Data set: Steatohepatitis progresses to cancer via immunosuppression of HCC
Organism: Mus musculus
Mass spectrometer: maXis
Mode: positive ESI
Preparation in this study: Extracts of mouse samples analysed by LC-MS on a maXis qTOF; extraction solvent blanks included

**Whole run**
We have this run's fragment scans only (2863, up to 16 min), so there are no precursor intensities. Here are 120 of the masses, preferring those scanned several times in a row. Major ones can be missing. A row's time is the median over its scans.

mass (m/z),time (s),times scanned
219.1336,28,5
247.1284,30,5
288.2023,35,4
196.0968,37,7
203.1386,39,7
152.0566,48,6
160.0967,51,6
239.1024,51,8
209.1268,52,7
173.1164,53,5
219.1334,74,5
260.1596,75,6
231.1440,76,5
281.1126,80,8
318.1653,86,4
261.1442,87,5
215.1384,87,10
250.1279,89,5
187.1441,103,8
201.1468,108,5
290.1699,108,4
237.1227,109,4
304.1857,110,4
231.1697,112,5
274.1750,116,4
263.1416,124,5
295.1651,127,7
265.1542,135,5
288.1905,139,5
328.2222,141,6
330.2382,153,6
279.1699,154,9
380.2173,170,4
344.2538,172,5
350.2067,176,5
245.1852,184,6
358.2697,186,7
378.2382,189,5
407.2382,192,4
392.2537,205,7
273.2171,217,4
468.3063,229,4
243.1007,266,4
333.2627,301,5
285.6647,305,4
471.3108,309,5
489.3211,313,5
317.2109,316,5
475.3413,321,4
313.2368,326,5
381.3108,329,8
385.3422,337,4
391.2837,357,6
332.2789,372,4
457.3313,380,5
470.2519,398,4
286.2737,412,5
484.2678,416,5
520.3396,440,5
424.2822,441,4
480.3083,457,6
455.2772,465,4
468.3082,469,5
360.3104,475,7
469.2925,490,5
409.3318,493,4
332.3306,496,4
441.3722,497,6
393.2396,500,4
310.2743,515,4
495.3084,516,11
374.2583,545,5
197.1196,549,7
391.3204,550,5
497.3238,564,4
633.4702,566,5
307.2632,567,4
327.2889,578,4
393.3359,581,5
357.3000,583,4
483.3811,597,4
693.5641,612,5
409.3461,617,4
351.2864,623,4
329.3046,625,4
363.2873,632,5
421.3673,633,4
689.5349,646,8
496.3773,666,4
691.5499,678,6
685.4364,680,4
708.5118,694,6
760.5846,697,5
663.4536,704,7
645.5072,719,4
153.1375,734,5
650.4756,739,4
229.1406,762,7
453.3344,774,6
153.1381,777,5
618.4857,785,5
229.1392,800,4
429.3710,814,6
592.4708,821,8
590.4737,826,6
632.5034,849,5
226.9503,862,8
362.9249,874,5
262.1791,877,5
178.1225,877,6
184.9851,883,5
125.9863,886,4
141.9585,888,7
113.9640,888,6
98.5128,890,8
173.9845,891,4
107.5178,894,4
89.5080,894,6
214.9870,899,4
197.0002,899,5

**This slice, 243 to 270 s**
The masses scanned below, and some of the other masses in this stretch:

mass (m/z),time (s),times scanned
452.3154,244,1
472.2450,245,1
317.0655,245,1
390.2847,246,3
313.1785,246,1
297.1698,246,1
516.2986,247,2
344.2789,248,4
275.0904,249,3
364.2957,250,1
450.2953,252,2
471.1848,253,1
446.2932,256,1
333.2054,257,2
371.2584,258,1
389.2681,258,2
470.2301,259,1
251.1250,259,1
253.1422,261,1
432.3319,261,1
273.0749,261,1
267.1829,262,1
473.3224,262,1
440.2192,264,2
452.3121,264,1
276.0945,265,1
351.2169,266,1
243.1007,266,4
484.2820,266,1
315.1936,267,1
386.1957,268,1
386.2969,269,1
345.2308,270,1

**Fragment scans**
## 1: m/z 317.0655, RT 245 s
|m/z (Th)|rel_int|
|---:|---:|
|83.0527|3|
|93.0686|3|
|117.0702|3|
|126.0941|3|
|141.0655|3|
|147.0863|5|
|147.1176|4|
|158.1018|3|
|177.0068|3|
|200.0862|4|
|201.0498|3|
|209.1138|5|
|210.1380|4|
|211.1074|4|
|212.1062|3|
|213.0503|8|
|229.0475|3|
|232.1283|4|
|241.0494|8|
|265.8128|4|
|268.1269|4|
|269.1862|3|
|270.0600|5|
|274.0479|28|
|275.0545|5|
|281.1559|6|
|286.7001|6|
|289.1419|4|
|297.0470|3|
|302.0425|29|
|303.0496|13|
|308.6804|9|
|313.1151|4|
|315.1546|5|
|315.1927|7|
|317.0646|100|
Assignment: Composition C16H13O7+; not identified further.

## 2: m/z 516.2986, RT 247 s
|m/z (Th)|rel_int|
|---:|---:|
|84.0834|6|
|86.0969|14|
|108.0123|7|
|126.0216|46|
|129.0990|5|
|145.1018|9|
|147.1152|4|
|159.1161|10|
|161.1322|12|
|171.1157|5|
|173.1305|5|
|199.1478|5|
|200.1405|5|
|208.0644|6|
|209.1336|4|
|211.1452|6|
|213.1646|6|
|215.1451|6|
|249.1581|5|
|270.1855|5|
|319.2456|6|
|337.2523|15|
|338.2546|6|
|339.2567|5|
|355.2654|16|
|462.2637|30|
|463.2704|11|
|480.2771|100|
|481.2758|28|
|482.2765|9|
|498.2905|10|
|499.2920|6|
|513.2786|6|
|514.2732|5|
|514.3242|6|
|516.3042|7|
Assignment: Formula C26H45NO7S, ion [M+H]+. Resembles taurohyocholic acid (CC(CCC(=O)NCCS(=O)(=O)O)C1CCC2C3C(O)C(O)C4CC(O)CCC4(C)C3CCC12C) but not peak for peak; possibly an isomer. Alternative with the same formula: Taurocholic acid (CC(CCC(=O)NCCS(=O)(=O)O)C1CCC2C3C(O)CC4CC(O)CCC4(C)C3CC(O)C12C). (Lipids and lipid-like molecules / Steroids and steroid derivatives).
Peak formulas, by exact mass: 480.2771 C26H42NO5S+ (loss of 2 H2O); 463.2704 C23H43O7S+ (loss of C3H3N); 355.2654 C21H39O2S+; 337.2523 C24H33O+; 319.2456 C21H35S+; 126.0216 C2H8NO3S+

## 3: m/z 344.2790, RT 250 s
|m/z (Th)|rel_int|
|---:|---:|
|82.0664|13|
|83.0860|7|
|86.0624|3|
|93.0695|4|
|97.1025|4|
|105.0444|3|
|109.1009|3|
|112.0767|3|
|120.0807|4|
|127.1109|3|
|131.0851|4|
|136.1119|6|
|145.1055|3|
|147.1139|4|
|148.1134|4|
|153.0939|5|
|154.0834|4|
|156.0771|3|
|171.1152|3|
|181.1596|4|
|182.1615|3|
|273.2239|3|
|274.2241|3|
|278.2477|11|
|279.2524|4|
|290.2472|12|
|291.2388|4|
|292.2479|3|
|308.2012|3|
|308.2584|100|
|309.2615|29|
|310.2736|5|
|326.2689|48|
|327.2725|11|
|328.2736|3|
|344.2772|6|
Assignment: Composition C19H38NO4+; not identified further. Confidence 1.00.
Peak formulas, by exact mass: 344.2772 C19H38NO4+ precursor; 326.2689 C19H36NO3+ (loss of H2O); 308.2584 C19H34NO2+ (loss of 2 H2O); 290.2472 C19H32NO+ (loss of 3 H2O); 278.2477 C18H32NO+; 136.1119 C9H14N+; 131.0851 C10H11+; 120.0807 C8H10N+; 93.0695 C7H9+; 83.0860 C6H11+

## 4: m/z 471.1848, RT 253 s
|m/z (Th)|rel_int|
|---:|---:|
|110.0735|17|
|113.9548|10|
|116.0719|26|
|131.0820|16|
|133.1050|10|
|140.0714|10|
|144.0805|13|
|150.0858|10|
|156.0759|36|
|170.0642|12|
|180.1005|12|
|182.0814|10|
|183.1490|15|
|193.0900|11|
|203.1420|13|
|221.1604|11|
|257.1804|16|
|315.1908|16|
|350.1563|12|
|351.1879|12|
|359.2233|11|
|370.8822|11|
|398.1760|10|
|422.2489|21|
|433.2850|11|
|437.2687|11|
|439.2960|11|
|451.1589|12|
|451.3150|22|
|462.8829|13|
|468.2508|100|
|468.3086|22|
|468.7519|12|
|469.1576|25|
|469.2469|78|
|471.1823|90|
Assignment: By mass alone: 156.0759 C6H10N3O2+, 144.0805 C10H10N+.

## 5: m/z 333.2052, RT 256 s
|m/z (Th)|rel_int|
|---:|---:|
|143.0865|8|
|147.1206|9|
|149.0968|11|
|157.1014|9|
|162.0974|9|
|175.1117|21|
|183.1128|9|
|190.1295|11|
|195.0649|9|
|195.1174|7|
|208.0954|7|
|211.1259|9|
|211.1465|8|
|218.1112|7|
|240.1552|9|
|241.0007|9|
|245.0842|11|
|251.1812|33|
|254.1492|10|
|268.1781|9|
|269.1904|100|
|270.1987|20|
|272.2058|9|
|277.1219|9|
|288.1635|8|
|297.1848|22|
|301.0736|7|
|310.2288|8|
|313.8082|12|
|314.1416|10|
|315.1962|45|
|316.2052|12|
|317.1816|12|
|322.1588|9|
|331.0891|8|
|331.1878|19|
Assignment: Likely formula C20H28O4 ([M+H]+, ion C20H29O4+). Confidence 0.91.
Candidates for C20H28O4 [M+H]+, with the chance of each: CC(C)(O)c1ccc2c(c1)C(O)CC1C(C)(C(=O)O)CCCC21C (32%); not listed (68%)
Peak formulas, by exact mass: 315.1962 C20H27O3+ (loss of H2O); 297.1848 C20H25O2+ (loss of 2 H2O); 269.1904 C19H25O+ (loss of CH2O2 + H2O); 195.0649 C10H11O4+; 175.1117 C12H15O+; 157.1014 C12H13+

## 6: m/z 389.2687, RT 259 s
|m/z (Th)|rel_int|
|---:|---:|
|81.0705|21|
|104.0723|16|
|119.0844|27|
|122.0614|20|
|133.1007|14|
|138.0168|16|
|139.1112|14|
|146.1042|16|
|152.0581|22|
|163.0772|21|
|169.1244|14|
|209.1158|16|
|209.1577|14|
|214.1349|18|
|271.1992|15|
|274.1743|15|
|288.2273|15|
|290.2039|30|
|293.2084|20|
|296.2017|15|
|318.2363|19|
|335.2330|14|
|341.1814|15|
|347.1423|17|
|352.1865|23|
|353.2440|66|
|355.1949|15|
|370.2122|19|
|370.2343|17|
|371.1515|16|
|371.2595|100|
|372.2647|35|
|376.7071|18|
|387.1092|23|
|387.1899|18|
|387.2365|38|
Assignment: Best ion formula, uncertain: C24H37O4+.

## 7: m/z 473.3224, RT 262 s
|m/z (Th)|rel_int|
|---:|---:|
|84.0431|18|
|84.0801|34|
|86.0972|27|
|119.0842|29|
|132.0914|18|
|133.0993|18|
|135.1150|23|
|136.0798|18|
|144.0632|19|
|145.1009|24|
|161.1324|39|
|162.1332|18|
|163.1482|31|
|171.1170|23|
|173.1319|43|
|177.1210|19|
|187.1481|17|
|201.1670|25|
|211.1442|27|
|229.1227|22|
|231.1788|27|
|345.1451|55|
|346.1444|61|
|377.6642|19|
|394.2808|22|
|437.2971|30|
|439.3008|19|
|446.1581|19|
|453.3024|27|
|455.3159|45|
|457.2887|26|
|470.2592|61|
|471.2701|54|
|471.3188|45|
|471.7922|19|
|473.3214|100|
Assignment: By mass alone: 173.1319 C13H17+, 171.1170 C13H15+, 163.1482 C12H19+, 161.1324 C12H17+, 145.1009 C11H13+, 84.0801 C5H10N+. Commonly read as 84.0801 (lysine or pipecolate immonium), though other structures fit.

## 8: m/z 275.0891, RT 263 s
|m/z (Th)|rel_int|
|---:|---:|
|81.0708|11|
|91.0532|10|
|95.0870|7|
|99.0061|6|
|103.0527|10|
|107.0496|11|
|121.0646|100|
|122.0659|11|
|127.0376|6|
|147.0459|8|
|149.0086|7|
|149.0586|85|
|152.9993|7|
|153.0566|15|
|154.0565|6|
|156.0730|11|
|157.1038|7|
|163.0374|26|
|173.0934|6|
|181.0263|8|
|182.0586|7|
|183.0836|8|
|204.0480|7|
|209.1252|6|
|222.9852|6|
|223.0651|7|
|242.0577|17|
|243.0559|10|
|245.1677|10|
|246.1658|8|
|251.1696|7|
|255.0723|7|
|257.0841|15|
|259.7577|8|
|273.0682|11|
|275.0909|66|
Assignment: By mass alone: 121.0646 C8H9O+, 107.0496 C7H7O+.

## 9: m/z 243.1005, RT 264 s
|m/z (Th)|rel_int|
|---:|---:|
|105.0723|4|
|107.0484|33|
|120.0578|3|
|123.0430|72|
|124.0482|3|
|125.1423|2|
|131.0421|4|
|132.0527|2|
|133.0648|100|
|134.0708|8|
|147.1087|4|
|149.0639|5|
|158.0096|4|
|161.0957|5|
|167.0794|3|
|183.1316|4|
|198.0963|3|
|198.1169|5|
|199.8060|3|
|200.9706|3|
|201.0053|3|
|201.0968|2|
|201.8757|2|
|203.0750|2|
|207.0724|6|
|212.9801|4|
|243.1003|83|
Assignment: Likely formula C15H14O3 ([M+H]+, ion C15H15O3+). A better scan would help confirm this. Confidence 0.79.
Candidates for C15H14O3 [M+H]+, with the chance of each: Equol, Oc1ccc(C2COc3cc(O)ccc3C2)cc1 (19%); 2-(2-hydroxyphenyl)-3,4-dihydro-2H-chromen-7-ol, Oc1ccc2c(c1)OC(c1ccccc1O)CC2 (3%); not listed (78%)
Peak formulas, by exact mass: 243.1003 C15H15O3+ precursor; 161.0957 C11H13O+ (loss of C4H2O2); 133.0648 C9H9O+; 123.0430 C7H7O2+; 107.0484 C7H7O+

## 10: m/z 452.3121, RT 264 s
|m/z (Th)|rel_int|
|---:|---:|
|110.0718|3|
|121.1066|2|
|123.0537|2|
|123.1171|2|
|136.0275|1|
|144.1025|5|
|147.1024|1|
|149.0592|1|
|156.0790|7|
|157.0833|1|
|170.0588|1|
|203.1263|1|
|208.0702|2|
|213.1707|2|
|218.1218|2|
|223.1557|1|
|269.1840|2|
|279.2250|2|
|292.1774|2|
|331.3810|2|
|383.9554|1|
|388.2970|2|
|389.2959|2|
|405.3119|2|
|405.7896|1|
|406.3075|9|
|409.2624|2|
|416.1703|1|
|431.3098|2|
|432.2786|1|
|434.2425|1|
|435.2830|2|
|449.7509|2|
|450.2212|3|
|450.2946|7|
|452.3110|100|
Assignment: Composition C24H42N3O5+; not identified further. A better scan would help confirm this.

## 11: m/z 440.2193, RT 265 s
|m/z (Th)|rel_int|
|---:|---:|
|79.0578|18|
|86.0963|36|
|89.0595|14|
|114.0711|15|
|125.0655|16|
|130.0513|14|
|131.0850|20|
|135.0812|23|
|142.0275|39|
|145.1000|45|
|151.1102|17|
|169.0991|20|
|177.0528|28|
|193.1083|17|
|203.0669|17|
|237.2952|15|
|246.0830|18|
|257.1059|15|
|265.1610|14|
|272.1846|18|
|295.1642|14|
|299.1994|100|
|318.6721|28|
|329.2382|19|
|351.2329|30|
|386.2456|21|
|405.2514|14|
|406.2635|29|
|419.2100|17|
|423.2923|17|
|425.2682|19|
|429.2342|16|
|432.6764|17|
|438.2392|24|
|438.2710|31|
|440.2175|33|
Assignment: Losses from the precursor: C2H8NO4P to 299.1994. By mass alone: 131.0850 C10H11+, 89.0595 C4H9O2+, 86.0963 C5H12N+. Commonly read as 86.0963 (leucine or isoleucine immonium), though other structures fit.

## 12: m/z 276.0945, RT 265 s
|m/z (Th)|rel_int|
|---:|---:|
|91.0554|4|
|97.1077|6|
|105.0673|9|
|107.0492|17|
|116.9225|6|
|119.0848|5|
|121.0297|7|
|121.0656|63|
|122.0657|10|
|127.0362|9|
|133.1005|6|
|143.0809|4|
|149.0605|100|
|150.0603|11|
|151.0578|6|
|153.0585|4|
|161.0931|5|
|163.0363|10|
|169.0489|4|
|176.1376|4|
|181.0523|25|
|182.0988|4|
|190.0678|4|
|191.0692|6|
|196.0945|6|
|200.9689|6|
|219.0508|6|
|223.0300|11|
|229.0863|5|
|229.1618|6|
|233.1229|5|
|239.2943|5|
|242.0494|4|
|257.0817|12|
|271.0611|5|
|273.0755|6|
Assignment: Best ion formula, uncertain: C15H15O5+. What was isolated is the M+1 isotope of that ion.

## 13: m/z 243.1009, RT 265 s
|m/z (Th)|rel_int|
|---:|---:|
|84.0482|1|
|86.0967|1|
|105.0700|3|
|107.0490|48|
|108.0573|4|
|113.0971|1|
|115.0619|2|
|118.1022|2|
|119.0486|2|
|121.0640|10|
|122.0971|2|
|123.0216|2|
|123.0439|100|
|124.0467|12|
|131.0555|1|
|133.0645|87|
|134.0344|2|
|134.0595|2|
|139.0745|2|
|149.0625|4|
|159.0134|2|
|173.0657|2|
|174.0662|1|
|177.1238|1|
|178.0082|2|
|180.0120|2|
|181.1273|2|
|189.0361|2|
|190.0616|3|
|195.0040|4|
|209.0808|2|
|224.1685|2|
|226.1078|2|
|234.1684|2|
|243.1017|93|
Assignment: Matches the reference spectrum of Equol. Formula C15H14O3, ion [M+H]+, structure Oc1ccc(C2COc3cc(O)ccc3C2)cc1. Compound class: Isoflavonoids.
Peak formulas, by exact mass: 243.1017 C15H15O3+ precursor; 133.0645 C9H9O+; 123.0439 C7H7O2+; 121.0640 C8H9O+; 107.0490 C7H7O+ hydroxybenzyl; 105.0700 C8H9+

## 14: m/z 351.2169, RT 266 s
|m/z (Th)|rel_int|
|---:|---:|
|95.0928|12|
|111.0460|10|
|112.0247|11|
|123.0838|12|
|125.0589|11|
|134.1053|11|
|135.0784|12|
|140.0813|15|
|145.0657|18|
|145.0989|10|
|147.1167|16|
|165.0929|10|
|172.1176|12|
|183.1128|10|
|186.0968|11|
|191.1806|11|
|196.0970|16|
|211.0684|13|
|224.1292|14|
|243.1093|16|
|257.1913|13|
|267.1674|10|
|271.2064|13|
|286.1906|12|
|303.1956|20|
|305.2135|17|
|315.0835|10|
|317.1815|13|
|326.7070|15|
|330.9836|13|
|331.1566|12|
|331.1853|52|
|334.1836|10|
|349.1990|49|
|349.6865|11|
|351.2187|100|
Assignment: By mass alone: 147.1167 C11H15+, 140.0813 C6H10N3O+.

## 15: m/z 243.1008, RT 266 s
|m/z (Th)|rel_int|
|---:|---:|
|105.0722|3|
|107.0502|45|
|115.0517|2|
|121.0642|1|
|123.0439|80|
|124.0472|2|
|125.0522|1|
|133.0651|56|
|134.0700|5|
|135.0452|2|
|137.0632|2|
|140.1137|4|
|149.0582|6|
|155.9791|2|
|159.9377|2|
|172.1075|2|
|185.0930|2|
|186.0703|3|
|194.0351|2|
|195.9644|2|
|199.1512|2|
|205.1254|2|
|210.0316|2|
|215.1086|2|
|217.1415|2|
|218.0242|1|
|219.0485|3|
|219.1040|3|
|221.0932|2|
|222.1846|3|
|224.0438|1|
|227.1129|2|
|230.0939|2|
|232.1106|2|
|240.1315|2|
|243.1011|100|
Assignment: Likely formula C15H14O3 ([M+H]+, ion C15H15O3+). A better scan would help confirm this. Confidence 0.79.
Candidates for C15H14O3 [M+H]+, with the chance of each: Equol, Oc1ccc(C2COc3cc(O)ccc3C2)cc1 (19%); 2-(2-hydroxyphenyl)-3,4-dihydro-2H-chromen-7-ol, Oc1ccc2c(c1)OC(c1ccccc1O)CC2 (3%); not listed (78%)
Peak formulas, by exact mass: 243.1011 C15H15O3+ precursor; 133.0651 C9H9O+; 123.0439 C7H7O2+

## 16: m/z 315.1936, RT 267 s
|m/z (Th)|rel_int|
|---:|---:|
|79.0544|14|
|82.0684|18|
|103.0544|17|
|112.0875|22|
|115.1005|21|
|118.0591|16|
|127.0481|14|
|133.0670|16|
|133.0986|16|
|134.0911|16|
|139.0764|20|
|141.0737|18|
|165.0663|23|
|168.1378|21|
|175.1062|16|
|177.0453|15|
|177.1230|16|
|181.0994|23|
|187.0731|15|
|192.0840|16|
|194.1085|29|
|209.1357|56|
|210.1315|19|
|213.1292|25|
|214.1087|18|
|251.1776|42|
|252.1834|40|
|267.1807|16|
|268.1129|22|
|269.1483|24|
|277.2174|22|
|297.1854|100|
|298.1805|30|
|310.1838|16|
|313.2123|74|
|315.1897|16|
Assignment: Composition C20H27O3+; not identified further. A better scan would help confirm this. Some main peaks are unassigned, so the spectrum may be mixed.

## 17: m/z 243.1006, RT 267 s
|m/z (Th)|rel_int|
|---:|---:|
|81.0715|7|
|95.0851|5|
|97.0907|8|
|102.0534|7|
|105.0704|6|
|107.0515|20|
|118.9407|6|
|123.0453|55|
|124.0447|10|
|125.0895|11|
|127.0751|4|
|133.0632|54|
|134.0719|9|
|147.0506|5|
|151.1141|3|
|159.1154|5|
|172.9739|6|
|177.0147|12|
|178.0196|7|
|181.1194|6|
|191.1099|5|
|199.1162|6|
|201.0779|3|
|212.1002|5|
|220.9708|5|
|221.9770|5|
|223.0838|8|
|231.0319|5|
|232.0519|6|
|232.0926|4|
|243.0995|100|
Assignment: By mass alone: 127.0751 C7H11O2+, 105.0704 C8H9+, 95.0851 C7H11+.

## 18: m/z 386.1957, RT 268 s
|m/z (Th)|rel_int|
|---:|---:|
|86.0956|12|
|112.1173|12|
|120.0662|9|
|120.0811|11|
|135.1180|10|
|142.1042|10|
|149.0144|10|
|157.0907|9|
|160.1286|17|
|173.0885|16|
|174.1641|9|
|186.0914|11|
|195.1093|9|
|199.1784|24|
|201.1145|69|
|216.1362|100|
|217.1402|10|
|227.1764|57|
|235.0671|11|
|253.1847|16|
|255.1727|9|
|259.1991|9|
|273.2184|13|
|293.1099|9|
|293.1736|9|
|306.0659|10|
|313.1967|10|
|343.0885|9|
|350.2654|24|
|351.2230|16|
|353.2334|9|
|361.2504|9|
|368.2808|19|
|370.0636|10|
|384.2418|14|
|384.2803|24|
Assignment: Best ion formula, uncertain: C22H28NO5+.

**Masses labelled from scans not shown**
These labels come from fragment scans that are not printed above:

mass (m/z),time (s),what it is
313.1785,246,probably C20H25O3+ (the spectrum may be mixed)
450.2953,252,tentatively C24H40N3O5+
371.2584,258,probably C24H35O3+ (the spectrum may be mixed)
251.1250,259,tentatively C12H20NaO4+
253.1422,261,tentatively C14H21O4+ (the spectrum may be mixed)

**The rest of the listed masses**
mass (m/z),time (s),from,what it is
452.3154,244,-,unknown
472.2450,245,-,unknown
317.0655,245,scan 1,probably C16H13O7+
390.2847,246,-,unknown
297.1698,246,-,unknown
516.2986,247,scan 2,"tentatively taurohyocholic acid or an isomer, C26H45NO7S [M+H]+"
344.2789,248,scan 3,C19H38NO4+
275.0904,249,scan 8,unknown
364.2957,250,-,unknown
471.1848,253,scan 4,unknown
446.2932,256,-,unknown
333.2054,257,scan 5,probably C20H28O4 [M+H]+
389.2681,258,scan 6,tentatively C24H37O4+
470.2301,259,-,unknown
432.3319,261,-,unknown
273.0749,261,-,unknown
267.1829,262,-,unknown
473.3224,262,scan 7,unknown
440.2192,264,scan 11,unknown
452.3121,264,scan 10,probably C24H42N3O5+
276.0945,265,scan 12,perhaps an isotope peak of C15H15O5+
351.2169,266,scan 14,unknown
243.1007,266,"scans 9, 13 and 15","putatively Equol, C15H14O3 [M+H]+"
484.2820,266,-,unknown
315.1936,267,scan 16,probably C20H27O3+ (the spectrum may be mixed)
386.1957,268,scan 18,tentatively C22H28NO5+
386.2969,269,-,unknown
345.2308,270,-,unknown